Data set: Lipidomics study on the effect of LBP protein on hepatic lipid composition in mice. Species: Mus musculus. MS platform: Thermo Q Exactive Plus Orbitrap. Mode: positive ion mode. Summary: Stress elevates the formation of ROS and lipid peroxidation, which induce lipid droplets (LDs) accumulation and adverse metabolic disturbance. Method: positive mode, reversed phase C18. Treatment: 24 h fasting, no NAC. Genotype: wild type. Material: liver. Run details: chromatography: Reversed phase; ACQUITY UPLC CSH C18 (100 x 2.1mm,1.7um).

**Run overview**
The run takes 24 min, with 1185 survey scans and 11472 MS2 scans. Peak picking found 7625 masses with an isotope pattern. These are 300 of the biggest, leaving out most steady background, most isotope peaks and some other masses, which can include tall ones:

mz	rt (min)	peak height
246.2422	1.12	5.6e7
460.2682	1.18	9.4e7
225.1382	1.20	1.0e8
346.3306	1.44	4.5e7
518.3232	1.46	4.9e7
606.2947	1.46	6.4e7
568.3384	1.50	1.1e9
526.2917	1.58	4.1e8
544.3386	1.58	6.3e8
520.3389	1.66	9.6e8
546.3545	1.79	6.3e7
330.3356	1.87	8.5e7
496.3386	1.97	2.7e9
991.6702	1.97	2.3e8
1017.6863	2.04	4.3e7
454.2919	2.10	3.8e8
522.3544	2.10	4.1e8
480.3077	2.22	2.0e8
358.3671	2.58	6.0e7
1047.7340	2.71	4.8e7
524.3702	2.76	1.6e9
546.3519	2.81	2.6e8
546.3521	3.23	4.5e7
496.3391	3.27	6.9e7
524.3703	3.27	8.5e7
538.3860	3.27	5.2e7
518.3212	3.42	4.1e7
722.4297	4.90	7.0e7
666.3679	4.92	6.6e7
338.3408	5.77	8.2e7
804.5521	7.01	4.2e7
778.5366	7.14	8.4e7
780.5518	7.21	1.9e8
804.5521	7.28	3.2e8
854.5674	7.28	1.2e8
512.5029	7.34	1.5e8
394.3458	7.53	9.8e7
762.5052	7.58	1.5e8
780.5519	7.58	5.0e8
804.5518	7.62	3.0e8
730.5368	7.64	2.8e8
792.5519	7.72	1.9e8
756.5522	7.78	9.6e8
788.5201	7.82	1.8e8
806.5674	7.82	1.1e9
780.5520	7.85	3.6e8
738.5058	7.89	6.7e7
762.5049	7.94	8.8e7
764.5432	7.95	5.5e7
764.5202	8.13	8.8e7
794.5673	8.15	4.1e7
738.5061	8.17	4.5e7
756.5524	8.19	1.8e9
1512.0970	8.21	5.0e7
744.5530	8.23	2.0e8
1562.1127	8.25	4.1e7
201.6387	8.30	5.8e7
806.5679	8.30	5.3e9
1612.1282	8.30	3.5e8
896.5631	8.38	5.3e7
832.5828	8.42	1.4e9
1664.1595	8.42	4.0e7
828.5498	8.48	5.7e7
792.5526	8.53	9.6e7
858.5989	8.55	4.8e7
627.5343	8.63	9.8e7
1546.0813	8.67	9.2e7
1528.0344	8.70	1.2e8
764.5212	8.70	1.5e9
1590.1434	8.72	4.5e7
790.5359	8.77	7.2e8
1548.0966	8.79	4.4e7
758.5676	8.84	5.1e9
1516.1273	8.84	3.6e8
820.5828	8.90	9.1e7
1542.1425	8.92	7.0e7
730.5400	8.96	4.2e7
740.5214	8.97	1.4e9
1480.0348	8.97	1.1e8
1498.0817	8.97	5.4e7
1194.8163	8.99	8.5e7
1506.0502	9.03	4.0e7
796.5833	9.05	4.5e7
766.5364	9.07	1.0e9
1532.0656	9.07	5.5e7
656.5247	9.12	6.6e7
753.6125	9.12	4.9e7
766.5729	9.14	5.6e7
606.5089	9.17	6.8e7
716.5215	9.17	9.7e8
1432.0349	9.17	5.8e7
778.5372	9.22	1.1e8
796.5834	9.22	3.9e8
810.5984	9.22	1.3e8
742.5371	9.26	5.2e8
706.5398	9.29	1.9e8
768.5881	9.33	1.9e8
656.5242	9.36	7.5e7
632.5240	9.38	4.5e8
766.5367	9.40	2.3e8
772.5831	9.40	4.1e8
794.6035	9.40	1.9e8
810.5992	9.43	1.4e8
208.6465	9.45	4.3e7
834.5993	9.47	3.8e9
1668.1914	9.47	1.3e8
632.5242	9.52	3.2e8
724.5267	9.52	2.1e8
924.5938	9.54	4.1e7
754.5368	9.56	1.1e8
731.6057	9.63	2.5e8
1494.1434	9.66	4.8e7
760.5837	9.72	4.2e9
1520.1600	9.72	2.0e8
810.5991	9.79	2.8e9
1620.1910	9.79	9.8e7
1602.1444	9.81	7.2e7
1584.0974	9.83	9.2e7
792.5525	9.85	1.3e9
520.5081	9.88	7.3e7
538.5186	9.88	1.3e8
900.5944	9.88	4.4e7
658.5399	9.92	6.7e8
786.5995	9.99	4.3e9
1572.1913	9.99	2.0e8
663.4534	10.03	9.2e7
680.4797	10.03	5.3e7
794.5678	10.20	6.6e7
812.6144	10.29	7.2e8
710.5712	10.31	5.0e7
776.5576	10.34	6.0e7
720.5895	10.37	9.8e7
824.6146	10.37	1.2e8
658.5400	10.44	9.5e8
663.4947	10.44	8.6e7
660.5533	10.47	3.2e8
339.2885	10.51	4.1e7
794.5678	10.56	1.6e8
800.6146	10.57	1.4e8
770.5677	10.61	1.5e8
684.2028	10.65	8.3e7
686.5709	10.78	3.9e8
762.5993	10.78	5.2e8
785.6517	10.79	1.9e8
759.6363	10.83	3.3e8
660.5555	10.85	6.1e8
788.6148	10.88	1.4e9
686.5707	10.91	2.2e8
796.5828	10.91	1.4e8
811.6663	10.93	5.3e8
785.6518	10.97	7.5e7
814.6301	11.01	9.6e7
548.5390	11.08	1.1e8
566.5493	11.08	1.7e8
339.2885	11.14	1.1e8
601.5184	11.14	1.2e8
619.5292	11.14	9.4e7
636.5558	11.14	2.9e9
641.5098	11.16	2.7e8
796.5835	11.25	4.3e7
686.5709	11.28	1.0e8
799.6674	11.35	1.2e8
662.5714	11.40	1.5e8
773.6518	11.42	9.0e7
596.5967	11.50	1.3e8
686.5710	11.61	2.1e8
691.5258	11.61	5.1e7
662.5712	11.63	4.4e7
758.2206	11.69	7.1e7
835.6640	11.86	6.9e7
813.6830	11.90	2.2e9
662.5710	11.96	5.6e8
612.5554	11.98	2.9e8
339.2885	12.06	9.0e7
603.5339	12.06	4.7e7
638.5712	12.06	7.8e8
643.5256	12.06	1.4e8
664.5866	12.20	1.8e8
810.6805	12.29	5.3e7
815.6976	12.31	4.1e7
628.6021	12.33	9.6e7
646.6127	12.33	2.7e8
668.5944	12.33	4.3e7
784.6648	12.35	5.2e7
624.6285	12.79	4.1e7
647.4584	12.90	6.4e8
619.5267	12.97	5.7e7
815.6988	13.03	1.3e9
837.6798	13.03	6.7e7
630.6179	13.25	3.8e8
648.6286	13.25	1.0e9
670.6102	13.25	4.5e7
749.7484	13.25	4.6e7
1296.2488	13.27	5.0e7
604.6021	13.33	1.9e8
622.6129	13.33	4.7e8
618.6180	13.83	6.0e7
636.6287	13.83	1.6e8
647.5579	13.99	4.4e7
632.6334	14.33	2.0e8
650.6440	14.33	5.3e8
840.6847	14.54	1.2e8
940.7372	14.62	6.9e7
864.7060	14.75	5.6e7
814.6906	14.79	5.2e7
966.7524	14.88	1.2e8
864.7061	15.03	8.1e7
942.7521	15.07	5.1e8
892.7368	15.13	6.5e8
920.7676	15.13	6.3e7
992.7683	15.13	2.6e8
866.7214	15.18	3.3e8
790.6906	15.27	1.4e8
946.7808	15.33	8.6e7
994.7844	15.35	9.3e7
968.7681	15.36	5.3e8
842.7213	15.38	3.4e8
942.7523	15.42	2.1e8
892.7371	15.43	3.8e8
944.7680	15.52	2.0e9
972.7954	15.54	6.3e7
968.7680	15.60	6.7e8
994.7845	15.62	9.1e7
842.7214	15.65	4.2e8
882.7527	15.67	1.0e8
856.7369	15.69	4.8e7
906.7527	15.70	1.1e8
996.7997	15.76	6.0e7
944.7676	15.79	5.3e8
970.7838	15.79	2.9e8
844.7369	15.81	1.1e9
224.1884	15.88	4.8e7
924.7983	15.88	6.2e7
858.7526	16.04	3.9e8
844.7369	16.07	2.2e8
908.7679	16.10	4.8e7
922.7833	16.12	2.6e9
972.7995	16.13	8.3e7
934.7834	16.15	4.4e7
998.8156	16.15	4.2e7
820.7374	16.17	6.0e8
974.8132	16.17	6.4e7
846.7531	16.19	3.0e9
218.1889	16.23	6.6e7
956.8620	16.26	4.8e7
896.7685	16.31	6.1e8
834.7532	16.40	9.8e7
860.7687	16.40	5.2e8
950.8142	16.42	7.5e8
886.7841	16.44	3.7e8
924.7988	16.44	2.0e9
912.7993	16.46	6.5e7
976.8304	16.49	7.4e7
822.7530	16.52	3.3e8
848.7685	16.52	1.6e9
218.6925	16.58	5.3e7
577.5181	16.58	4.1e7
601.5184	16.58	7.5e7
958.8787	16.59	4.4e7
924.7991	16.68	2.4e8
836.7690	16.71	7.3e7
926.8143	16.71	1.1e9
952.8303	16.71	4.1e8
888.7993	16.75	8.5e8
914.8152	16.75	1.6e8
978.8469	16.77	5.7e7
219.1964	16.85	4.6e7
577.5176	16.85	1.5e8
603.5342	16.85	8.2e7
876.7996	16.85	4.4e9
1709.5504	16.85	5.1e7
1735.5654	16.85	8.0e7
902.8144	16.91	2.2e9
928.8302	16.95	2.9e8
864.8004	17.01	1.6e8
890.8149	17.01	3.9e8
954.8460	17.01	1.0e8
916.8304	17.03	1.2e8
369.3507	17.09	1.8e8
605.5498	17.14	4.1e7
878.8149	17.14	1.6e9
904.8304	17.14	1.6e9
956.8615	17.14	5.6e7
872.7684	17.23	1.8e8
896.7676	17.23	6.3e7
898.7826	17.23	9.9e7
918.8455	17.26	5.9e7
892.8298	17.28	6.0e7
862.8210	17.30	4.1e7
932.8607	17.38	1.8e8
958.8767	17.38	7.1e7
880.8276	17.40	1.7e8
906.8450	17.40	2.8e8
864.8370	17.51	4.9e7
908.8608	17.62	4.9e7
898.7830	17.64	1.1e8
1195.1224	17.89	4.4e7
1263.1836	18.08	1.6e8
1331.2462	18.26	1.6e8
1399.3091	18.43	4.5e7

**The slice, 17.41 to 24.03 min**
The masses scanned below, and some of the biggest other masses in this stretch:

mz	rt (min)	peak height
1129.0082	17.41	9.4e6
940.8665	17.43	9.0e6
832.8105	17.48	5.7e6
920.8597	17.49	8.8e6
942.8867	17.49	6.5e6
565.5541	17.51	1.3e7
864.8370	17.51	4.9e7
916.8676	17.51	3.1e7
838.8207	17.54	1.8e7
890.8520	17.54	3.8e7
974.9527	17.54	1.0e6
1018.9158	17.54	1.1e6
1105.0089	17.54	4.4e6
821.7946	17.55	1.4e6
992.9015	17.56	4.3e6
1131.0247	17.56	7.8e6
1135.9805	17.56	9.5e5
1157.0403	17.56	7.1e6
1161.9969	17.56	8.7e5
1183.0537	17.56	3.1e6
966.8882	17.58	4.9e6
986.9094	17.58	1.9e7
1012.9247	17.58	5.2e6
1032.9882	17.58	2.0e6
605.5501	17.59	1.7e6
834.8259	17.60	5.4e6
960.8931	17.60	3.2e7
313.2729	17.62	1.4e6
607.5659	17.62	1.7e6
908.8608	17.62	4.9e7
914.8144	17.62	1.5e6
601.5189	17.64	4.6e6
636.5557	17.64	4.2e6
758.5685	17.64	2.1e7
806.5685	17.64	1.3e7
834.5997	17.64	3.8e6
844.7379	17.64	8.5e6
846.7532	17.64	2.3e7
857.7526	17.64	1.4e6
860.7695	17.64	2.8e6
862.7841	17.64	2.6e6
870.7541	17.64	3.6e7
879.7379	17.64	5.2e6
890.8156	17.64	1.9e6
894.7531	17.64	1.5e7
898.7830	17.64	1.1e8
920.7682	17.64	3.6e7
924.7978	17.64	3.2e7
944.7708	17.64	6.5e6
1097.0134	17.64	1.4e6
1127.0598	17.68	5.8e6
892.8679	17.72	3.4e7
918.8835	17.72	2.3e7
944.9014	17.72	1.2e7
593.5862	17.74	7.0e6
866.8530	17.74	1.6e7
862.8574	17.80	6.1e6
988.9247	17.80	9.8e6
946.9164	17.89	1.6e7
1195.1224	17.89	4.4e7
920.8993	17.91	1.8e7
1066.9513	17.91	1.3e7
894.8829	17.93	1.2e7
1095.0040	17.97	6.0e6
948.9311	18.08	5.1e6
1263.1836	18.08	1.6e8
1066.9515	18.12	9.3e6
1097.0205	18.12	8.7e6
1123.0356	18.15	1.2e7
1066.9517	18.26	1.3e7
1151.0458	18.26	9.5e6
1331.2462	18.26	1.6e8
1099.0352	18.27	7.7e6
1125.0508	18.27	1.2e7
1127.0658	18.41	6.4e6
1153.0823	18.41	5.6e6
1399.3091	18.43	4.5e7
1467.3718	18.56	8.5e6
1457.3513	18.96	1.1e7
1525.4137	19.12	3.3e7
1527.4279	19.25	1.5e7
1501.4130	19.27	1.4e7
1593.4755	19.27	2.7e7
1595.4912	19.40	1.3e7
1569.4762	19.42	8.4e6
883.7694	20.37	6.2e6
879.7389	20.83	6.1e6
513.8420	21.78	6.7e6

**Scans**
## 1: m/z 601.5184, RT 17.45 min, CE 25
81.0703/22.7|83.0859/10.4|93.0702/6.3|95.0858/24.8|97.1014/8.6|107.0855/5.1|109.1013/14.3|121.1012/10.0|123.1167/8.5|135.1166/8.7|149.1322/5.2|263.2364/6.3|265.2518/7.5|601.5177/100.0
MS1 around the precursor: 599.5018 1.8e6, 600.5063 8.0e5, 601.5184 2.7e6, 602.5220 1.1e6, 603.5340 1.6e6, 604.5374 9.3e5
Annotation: Ion C39H69O4+, likely [M+H-H2O]+ of C39H70O5; structure open. Confidence 0.95. Class: Glycerolipids.
Fragment ions:
- 601.5177: precursor
- 263.2364: C18H31O+
- 149.1322: C11H17+
- 135.1166: C10H15+
- 123.1167: C9H15+
- 121.1012: C9H13+
- 109.1013: C8H13+
- 107.0855: C8H11+
- 97.1014: C7H13+
- 95.0858: C7H11+
- 93.0702: C7H9+
- 83.0859: C6H11+
- 81.0703: C6H9+

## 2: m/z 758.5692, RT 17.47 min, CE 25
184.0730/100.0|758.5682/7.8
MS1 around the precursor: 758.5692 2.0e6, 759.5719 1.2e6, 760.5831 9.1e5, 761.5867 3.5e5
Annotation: [M+H]+ of PC 34:2, C42H80NO8P. Confidence 0.99.
Fragment ions:
- 758.5682: precursor
- 184.0730: C5H15NO4P+

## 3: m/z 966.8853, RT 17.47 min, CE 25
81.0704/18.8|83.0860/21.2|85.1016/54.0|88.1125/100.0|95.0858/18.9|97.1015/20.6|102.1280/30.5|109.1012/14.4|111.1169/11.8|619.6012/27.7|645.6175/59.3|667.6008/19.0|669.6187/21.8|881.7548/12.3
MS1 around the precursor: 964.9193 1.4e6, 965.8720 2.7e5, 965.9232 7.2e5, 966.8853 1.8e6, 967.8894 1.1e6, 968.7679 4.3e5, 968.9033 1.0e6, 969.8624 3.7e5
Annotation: Tentative composition C63H116NO5+. Another ion of the same compound would help confirm this. Confidence 0.74.
Fragment ions:
- 669.6187: C45H81O3+
- 667.6008: C45H79O3+
- 645.6175: C43H81O3+
- 619.6012: C41H79O3+
- 111.1169: C8H15+
- 109.1012: C8H13+
- 102.1280: C6H16N+
- 97.1015: C7H13+
- 95.0858: C7H11+
- 88.1125: C5H14N+
- 85.1016: C6H13+
- 83.0860: C6H11+
- 81.0704: C6H9+

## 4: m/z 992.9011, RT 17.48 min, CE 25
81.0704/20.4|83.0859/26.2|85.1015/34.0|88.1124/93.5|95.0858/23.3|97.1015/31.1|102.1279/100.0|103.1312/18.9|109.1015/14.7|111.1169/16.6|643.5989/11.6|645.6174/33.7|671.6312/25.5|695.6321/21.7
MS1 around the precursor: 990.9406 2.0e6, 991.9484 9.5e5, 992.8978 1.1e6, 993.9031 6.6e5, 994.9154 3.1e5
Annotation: Tentative composition C65H118NO5+. Another ion of the same compound would help confirm this. Confidence 0.54.
Fragment ions:
- 695.6321: C47H83O3+
- 645.6174: C43H81O3+
- 111.1169: C8H15+
- 109.1015: C8H13+
- 102.1279: C6H16N+
- 97.1015: C7H13+
- 95.0858: C7H11+
- 88.1124: C5H14N+
- 85.1015: C6H13+
- 83.0859: C6H11+
- 81.0704: C6H9+

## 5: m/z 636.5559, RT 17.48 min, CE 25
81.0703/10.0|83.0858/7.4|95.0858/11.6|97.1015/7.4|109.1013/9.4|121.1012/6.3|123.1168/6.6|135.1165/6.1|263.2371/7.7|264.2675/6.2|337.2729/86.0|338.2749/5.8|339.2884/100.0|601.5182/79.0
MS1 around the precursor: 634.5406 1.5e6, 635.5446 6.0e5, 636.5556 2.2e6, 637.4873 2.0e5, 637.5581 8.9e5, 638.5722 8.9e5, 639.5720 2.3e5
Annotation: diacylglycerol; DG 18:1_18:2; C39H70O5; [M+NH4]+.
Fragment ions:
- 601.5182: C39H69O4+ loss of H2O + NH3
- 337.2729: C21H37O3+
- 263.2371: C18H31O+
- 135.1165: C10H15+
- 123.1168: C9H15+
- 121.1012: C9H13+
- 109.1013: C8H13+
- 97.1015: C7H13+
- 95.0858: C7H11+
- 83.0858: C6H11+
- 81.0703: C6H9+

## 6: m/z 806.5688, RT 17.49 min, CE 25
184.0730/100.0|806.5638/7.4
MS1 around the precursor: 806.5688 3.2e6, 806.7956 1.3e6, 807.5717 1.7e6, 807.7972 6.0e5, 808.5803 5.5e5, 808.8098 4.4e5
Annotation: Fragments are those of a phosphatidylcholine. Mass fits PC 38:6, C46H80NO8P, as [M+H]+.
Fragment ions:
- 806.5638: precursor
- 184.0730: C5H15NO4P+

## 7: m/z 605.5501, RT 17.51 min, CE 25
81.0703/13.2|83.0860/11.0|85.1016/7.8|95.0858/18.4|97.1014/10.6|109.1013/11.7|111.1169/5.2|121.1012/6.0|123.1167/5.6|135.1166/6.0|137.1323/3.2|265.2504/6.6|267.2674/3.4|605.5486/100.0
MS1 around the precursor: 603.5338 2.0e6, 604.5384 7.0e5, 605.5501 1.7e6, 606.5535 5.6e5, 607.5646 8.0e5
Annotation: Composition C39H73O4+; not identified further. Confidence 1.00. Class: Glycerolipids.
Fragment ions:
- 605.5486: precursor
- 137.1323: C10H17+
- 135.1166: C10H15+
- 123.1167: C9H15+
- 121.1012: C9H13+
- 111.1169: C8H15+
- 109.1013: C8H13+
- 97.1014: C7H13+
- 95.0858: C7H11+
- 85.1016: C6H13+
- 83.0860: C6H11+
- 81.0703: C6H9+

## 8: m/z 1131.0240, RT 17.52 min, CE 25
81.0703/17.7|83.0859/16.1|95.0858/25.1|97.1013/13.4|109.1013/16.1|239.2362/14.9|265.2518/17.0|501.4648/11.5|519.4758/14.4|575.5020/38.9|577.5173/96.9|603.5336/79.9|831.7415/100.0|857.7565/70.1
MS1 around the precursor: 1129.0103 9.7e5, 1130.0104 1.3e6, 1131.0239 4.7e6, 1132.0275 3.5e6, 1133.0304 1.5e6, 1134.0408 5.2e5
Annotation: Tentative composition C71H136NO8+.

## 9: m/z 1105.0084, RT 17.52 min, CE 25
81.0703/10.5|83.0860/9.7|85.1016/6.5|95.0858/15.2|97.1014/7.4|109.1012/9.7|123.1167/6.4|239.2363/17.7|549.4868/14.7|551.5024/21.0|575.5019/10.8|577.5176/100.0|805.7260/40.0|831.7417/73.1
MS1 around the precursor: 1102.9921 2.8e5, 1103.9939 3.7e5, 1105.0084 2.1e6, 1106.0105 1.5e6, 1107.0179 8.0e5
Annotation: Composition C69H134NO8+; not identified further.

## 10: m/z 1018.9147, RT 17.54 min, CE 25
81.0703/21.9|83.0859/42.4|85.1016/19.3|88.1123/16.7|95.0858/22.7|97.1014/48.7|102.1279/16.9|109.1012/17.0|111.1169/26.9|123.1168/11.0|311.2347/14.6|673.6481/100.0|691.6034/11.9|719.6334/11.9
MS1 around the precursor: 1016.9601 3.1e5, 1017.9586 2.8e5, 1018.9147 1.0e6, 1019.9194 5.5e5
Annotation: Composition C67H120NO5+; not identified further. Another ion of the same compound would help confirm this. Confidence 0.97.
Fragment ions:
- 719.6334: C49H83O3+
- 691.6034: C47H79O3+
- 673.6481: C45H85O3+
- 123.1168: C9H15+
- 111.1169: C8H15+
- 109.1012: C8H13+
- 102.1279: C6H16N+
- 97.1014: C7H13+
- 95.0858: C7H11+
- 88.1123: C5H14N+
- 85.1016: C6H13+
- 83.0859: C6H11+
- 81.0703: C6H9+

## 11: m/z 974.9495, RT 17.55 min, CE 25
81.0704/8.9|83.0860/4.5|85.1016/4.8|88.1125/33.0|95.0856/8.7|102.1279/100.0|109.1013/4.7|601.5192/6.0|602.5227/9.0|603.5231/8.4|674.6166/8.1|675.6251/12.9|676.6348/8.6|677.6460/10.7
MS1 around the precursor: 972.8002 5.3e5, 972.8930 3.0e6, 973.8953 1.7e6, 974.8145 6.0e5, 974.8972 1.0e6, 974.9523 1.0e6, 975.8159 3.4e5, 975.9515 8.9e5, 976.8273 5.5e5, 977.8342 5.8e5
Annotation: Small ions: 102.1279 C6H16N+, 95.0856 C7H11+, 88.1125 C5H14N+, 81.0704 C6H9+. The spectrum may be mixed.

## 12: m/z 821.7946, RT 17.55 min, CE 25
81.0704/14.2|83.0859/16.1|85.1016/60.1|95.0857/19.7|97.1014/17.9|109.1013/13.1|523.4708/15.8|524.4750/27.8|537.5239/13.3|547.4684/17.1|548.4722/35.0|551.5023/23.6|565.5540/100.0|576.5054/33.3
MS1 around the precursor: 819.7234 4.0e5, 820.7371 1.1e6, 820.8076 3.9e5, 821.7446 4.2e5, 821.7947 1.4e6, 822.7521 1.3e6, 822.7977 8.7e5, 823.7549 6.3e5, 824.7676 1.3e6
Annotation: Tentative composition C53H105O5+.
Fragment ions:
- 565.5540: C37H73O3+
- 551.5023: C35H67O4+
- 537.5239: C35H69O3+
- 523.4708: C33H63O4+
- 109.1013: C8H13+
- 97.1014: C7H13+
- 95.0857: C7H11+
- 85.1016: C6H13+
- 83.0859: C6H11+
- 81.0704: C6H9+

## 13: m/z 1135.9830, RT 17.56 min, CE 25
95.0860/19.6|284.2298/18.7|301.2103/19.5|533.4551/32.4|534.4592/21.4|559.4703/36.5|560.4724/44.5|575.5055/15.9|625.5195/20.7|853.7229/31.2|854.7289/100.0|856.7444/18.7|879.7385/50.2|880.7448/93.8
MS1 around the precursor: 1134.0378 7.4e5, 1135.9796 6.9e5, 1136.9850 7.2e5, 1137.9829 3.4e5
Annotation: Composition C71H132NaO8+; not identified further. Another ion of the same compound would help confirm this.

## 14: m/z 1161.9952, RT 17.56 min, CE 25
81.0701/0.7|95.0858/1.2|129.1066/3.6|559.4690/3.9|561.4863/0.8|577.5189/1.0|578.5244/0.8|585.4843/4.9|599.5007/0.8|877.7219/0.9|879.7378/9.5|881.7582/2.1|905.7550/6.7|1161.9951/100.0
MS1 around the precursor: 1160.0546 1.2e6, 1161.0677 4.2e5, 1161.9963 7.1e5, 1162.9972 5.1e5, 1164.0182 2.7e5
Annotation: Tentative composition C73H134NaO8+. Another ion of the same compound would help confirm this.

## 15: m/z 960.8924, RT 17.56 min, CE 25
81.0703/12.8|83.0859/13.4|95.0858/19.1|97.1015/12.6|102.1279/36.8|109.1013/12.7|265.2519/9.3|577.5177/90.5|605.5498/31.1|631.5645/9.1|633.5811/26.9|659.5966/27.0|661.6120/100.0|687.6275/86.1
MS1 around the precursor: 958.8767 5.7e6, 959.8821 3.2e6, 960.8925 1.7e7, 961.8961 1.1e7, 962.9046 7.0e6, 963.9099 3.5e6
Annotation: Composition C61H118NO6+; not identified further. Confidence 1.00. Class: Glycerolipids.
Fragment ions:
- 687.6275: C45H83O4+
- 661.6120: C43H81O4+
- 659.5966: C43H79O4+
- 633.5811: C41H77O4+
- 631.5645: C41H75O4+
- 605.5498: C39H73O4+
- 577.5177: C37H69O4+
- 109.1013: C8H13+
- 97.1015: C7H13+
- 95.0858: C7H11+
- 83.0859: C6H11+
- 81.0703: C6H9+

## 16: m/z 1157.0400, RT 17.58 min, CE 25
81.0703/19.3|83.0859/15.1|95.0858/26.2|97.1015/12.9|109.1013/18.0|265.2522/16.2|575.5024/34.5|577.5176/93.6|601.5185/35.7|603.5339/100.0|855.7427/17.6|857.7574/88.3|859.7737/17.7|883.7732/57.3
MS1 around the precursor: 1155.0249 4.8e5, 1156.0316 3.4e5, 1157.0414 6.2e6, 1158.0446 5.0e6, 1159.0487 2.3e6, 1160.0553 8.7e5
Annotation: Ion C73H138NO8+, likely [M+NH4]+ of C73H134O8; structure open. Confidence 0.80. Class: Glycerolipids.
Fragment ions:
- 883.7732: C57H103O6+
- 859.7737: C55H103O6+
- 857.7574: C55H101O6+
- 855.7427: C55H99O6+
- 265.2522: C18H33O+
- 109.1013: C8H13+
- 97.1015: C7H13+
- 95.0858: C7H11+
- 83.0859: C6H11+
- 81.0703: C6H9+

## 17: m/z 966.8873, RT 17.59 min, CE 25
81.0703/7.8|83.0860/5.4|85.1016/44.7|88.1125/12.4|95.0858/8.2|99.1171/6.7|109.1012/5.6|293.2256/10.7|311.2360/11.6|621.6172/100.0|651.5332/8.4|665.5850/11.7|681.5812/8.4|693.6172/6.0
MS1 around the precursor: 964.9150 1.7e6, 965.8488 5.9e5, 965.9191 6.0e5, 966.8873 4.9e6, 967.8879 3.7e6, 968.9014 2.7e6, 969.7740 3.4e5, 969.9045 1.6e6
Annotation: Tentative composition C63H116NO5+. Confidence 0.50.
Fragment ions:
- 693.6172: C47H81O3+
- 681.5812: C45H77O4+
- 665.5850: C45H77O3+
- 621.6172: C41H81O3+
- 293.2256: C22H29+
- 109.1012: C8H13+
- 99.1171: C7H15+
- 95.0858: C7H11+
- 85.1016: C6H13+
- 83.0860: C6H11+
- 81.0703: C6H9+

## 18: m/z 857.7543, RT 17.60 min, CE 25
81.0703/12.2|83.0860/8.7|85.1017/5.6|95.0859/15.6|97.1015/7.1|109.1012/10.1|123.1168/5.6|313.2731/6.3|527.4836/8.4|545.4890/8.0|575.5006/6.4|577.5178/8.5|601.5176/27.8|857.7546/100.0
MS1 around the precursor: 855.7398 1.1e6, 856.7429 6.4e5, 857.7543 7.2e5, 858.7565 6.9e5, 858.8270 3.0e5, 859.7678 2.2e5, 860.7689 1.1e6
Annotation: Small ions: 123.1168 C9H15+, 109.1012 C8H13+, 97.1015 C7H13+, 95.0859 C7H11+, 85.1017 C6H13+, 83.0860 C6H11+, 81.0703 C6H9+.

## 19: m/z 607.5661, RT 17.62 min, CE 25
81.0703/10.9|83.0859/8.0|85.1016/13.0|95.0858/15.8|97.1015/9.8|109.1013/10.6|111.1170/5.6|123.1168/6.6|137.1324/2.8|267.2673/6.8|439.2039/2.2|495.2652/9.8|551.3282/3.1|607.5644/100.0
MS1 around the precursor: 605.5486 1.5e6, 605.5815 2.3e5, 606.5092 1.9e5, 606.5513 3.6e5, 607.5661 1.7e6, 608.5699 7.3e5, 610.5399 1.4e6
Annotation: Tentative composition C39H75O4+.
Fragment ions:
- 607.5644: precursor
- 137.1324: C10H17+
- 123.1168: C9H15+
- 111.1170: C8H15+
- 109.1013: C8H13+
- 97.1015: C7H13+
- 95.0858: C7H11+
- 85.1016: C6H13+
- 83.0859: C6H11+
- 81.0703: C6H9+

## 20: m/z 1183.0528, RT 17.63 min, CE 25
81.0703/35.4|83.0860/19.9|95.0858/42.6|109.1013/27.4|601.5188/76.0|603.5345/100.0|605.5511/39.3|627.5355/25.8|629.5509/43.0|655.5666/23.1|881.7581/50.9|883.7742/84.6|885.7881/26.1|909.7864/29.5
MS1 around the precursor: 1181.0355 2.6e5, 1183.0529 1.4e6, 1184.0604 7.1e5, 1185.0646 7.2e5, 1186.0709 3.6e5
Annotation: Tentative composition C75H138NO8+. The selected precursor is its M+2 isotope peak.

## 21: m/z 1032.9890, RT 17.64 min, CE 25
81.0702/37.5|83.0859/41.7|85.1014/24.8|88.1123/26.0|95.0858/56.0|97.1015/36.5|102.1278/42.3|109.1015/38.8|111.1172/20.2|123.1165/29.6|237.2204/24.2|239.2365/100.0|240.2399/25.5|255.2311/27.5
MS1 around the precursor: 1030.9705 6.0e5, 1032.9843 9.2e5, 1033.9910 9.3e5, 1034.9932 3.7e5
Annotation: Tentative composition C66H130NO6+. This scan alone may not settle the call. Confidence 0.70.
Fragment ions:
- 239.2365: C16H31O+
- 123.1165: C9H15+
- 111.1172: C8H15+
- 109.1015: C8H13+
- 97.1015: C7H13+
- 95.0858: C7H11+
- 85.1014: C6H13+
- 83.0859: C6H11+
- 81.0702: C6H9+

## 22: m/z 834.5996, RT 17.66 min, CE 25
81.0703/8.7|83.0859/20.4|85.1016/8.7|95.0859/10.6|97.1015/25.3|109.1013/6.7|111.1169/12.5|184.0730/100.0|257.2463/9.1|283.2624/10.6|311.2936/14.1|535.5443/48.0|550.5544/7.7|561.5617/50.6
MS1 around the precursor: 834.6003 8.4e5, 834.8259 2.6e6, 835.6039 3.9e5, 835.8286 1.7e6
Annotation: Ion C48H85NO8P+, likely [M+H]+ of C48H84NO8P; structure open. Confidence 0.76. Class: Glycerophospholipids. The spectrum may be mixed.
Fragment ions:
- 561.5617: C38H73O2+
- 550.5544: C36H72NO2+
- 535.5443: C36H71O2+
- 184.0730: C5H15NO4P+
- 111.1169: C8H15+
- 109.1013: C8H13+
- 97.1015: C7H13+
- 95.0859: C7H11+
- 85.1016: C6H13+
- 83.0859: C6H11+
- 81.0703: C6H9+

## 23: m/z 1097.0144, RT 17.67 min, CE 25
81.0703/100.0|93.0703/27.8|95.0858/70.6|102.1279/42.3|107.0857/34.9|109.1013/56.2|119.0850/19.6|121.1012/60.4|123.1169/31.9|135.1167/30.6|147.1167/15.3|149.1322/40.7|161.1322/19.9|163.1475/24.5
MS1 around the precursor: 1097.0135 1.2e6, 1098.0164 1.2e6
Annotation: Small ions: 161.1322 C12H17+, 149.1322 C11H17+, 147.1167 C11H15+, 135.1167 C10H15+, 123.1169 C9H15+, 121.1012 C9H13+, 119.0850 C9H11+, 109.1013 C8H13+, 107.0857 C8H11+, 102.1279 C6H16N+, 95.0858 C7H11+, 93.0703 C7H9+, 81.0703 C6H9+.

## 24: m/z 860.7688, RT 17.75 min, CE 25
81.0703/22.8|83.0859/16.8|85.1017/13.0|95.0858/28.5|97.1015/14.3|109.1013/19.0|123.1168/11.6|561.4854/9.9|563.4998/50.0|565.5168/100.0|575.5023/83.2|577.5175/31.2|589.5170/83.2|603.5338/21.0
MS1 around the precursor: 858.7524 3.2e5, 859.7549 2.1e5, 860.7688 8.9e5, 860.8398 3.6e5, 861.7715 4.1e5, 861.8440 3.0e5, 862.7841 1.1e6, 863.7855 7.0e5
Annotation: triacylglycerol; TG 51:3; C54H98O6; [M+NH4]+.
Fragment ions:
- 603.5338: C39H71O4+
- 575.5023: C37H67O4+
- 123.1168: C9H15+
- 109.1013: C8H13+
- 97.1015: C7H13+
- 95.0858: C7H11+
- 85.1017: C6H13+
- 83.0859: C6H11+
- 81.0703: C6H9+

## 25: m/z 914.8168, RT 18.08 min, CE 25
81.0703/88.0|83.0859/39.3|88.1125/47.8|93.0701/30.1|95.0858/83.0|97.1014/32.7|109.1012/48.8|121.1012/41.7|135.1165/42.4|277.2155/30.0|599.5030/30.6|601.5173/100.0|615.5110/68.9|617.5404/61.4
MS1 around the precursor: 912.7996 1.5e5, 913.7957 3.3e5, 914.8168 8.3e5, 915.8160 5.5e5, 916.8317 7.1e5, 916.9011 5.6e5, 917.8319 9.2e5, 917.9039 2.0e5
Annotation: Composition C58H108NO6+; not identified further. Confidence 0.99. Class: Glycerolipids.
Fragment ions:
- 617.5404: C39H71NO4+•
- 599.5030: C39H67O4+
- 277.2155: C18H29O2+
- 135.1165: C10H15+
- 121.1012: C9H13+
- 109.1012: C8H13+
- 97.1014: C7H13+
- 95.0858: C7H11+
- 93.0701: C7H9+
- 83.0859: C6H11+
- 81.0703: C6H9+

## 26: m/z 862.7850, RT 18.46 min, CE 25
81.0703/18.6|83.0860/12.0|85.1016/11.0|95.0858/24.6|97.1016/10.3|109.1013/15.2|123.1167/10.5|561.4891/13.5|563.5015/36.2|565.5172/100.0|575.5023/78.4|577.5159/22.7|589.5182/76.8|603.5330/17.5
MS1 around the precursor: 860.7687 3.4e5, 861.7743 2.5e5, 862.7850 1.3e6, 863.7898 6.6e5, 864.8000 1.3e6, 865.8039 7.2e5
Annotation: Lipid: TG 51:2 (C54H100O6, [M+NH4]+).
Fragment ions:
- 589.5182: C38H69O4+
- 575.5023: C37H67O4+
- 561.4891: C36H65O4+
- 123.1167: C9H15+
- 109.1013: C8H13+
- 97.1016: C7H13+
- 95.0858: C7H11+
- 85.1016: C6H13+
- 83.0860: C6H11+
- 81.0703: C6H9+

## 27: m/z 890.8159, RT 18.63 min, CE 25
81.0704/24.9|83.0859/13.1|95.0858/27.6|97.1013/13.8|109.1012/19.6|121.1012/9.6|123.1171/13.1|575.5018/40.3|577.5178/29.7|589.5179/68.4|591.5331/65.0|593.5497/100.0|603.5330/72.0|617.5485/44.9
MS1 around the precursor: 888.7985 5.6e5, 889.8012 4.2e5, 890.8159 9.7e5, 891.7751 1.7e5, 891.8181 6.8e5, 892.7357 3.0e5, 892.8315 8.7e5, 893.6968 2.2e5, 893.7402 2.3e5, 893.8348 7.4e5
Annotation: Lipid: TG 53:2 (C56H104O6, [M+NH4]+).
Fragment ions:
- 593.5497: C38H73O4+
- 589.5179: C38H69O4+
- 577.5178: C37H69O4+
- 123.1171: C9H15+
- 121.1012: C9H13+
- 109.1012: C8H13+
- 97.1013: C7H13+
- 95.0858: C7H11+
- 83.0859: C6H11+
- 81.0704: C6H9+

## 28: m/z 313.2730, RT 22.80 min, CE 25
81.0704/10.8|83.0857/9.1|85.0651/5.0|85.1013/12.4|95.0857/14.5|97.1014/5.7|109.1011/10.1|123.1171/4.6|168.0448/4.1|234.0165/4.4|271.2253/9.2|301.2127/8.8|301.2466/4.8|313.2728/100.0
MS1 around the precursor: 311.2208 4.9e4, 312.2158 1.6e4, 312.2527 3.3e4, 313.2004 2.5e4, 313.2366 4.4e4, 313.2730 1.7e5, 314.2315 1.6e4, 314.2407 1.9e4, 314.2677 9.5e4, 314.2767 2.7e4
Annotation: Composition C19H37O3+; not identified further. Confidence 1.00. Class: Glycerolipids. Possibly formed in the source.
Fragment ions:
- 313.2728: precursor
- 123.1171: C9H15+
- 109.1011: C8H13+
- 97.1014: C7H13+
- 95.0857: C7H11+
- 85.1013: C6H13+
- 85.0651: C5H9O+
- 83.0857: C6H11+
- 81.0704: C6H9+

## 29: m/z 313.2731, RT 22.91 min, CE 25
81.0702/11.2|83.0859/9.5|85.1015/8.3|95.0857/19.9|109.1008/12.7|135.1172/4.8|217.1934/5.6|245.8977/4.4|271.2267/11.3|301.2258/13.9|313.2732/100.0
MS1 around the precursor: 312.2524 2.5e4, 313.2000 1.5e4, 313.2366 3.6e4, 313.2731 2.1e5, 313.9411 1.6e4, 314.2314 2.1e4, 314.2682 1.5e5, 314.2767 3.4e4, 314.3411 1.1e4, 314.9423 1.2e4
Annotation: Composition C19H37O3+; not identified further. Confidence 1.00. Class: Glycerolipids. Possibly formed in the source.
Fragment ions:
- 313.2732: precursor
- 271.2267: C16H31O3+ loss of C3H6
- 135.1172: C10H15+
- 109.1008: C8H13+
- 95.0857: C7H11+
- 85.1015: C6H13+
- 83.0859: C6H11+
- 81.0702: C6H9+

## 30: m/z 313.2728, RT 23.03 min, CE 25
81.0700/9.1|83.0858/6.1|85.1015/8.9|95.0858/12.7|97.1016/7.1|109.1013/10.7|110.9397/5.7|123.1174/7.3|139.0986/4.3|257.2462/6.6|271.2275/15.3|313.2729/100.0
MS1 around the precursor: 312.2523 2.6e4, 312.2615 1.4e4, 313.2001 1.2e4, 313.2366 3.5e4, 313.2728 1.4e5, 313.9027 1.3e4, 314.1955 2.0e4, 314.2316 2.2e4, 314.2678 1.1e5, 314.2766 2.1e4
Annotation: Composition C19H37O3+; not identified further. Confidence 1.00. Class: Glycerolipids. Possibly formed in the source.
Fragment ions:
- 313.2729: precursor
- 271.2275: C16H31O3+ loss of C3H6
- 123.1174: C9H15+
- 109.1013: C8H13+
- 97.1016: C7H13+
- 95.0858: C7H11+
- 85.1015: C6H13+
- 83.0858: C6H11+
- 81.0700: C6H9+

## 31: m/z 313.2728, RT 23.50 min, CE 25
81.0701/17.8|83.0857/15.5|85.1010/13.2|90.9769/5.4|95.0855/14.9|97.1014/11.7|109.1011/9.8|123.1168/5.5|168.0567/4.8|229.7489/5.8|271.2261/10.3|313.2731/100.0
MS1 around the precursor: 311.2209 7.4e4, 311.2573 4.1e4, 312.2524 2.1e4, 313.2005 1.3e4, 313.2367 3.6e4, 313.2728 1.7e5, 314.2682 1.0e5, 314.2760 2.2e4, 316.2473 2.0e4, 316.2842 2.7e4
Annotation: Composition C19H37O3+; not identified further. Possibly formed in the source. Confidence 1.00.
Fragment ions:
- 313.2731: precursor
- 271.2261: C16H31O3+ loss of C3H6
- 123.1168: C9H15+
- 109.1011: C8H13+
- 97.1014: C7H13+
- 95.0855: C7H11+
- 85.1010: C6H13+
- 83.0857: C6H11+
- 81.0701: C6H9+

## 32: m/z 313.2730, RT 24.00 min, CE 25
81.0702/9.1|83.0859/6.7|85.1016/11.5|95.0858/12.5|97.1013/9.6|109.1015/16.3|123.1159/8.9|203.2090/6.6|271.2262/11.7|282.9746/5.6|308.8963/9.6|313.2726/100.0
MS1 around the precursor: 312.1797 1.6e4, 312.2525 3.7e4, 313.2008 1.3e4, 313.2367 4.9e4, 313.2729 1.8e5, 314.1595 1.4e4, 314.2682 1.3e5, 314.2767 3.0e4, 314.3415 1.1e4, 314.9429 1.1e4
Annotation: Composition C19H37O3+; not identified further. Confidence 1.00. Class: Glycerolipids. Possibly formed in the source.
Fragment ions:
- 313.2726: precursor
- 271.2262: C16H31O3+ loss of C3H6
- 109.1015: C8H13+
- 97.1013: C7H13+
- 95.0858: C7H11+
- 85.1016: C6H13+
- 83.0859: C6H11+
- 81.0702: C6H9+

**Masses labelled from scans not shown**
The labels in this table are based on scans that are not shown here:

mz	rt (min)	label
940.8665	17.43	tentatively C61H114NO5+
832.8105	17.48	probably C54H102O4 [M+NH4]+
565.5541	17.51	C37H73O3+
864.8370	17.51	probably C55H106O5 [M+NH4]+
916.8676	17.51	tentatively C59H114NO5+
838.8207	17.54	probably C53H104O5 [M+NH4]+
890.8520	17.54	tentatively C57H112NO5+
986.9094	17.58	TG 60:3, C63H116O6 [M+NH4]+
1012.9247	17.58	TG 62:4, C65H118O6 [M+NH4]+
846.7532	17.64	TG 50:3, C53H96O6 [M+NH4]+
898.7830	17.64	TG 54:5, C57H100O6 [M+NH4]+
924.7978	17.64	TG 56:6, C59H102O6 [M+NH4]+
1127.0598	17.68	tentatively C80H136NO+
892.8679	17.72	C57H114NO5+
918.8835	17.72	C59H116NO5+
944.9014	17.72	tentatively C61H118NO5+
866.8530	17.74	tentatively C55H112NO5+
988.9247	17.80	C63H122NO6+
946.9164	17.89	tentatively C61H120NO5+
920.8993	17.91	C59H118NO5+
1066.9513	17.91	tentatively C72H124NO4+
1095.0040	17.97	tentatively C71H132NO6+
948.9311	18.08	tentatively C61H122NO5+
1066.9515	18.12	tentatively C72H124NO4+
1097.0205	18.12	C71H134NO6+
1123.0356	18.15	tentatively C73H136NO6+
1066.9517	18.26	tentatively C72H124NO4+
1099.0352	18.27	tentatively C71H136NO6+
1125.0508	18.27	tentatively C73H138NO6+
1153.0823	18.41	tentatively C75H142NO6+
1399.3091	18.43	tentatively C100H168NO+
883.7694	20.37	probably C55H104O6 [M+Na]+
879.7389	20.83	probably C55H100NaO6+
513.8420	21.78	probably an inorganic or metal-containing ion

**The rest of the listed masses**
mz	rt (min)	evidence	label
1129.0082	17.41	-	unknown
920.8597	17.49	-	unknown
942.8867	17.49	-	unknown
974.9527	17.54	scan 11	unknown
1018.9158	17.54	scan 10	probably C67H120NO5+
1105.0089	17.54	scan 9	probably C69H134NO8+
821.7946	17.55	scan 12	tentatively C53H105O5+
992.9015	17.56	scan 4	tentatively C65H118NO5+
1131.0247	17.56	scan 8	tentatively C71H136NO8+
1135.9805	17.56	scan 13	probably C71H132NaO8+
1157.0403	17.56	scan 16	probably C73H134O8 [M+NH4]+
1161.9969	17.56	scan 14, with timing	probably [M+Na]+ of the molecule that gives 1157.0403 (C73H134O8)
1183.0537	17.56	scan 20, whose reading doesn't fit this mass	unknown
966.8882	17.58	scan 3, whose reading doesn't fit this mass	unknown
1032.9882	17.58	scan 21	tentatively C66H130NO6+
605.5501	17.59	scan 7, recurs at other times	C39H73O4+ (perhaps background, or a peak's tail)
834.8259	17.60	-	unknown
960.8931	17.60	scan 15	C61H118NO6+
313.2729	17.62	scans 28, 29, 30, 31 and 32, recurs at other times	C19H37O3+ (perhaps background, or a peak's tail)
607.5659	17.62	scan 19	tentatively C39H75O4+
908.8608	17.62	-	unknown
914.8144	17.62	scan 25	C58H108NO6+
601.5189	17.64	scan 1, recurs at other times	probably C39H70O5 [M+H-H2O]+ (perhaps background, or a peak's tail)
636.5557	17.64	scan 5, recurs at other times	DG 18:1_18:2, C39H70O5 [M+NH4]+ (perhaps background, or a peak's tail)
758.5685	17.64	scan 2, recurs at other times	PC 34:2, C42H80NO8P [M+H]+ (perhaps background, or a peak's tail)
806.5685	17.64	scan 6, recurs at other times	PC 38:6, C46H80NO8P [M+H]+ (perhaps background, or a peak's tail)
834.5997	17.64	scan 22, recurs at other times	probably C48H84NO8P [M+H]+ (the spectrum may be mixed) (perhaps background, or a peak's tail)
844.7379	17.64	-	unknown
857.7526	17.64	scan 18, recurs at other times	unknown (perhaps background, or a peak's tail)
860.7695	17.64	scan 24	TG 51:3, C54H98O6 [M+NH4]+
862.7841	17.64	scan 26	TG 51:2, C54H100O6 [M+NH4]+
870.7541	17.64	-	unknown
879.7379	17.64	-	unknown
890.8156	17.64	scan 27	TG 53:2, C56H104O6 [M+NH4]+
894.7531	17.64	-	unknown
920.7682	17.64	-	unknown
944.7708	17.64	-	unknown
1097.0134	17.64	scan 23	unknown
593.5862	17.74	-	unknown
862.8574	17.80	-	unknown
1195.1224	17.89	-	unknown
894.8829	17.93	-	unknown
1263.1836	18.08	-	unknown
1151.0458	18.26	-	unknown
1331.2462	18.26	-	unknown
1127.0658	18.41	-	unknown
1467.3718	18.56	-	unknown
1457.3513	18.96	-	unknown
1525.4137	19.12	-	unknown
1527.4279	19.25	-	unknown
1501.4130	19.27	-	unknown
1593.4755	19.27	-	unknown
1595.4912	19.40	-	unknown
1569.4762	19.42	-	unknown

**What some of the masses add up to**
- At 17.56 min, 2 masses probably come from one molecule, C73H134O8: 1157.0403 [M+NH4]+ and 1161.9969 [M+Na]+.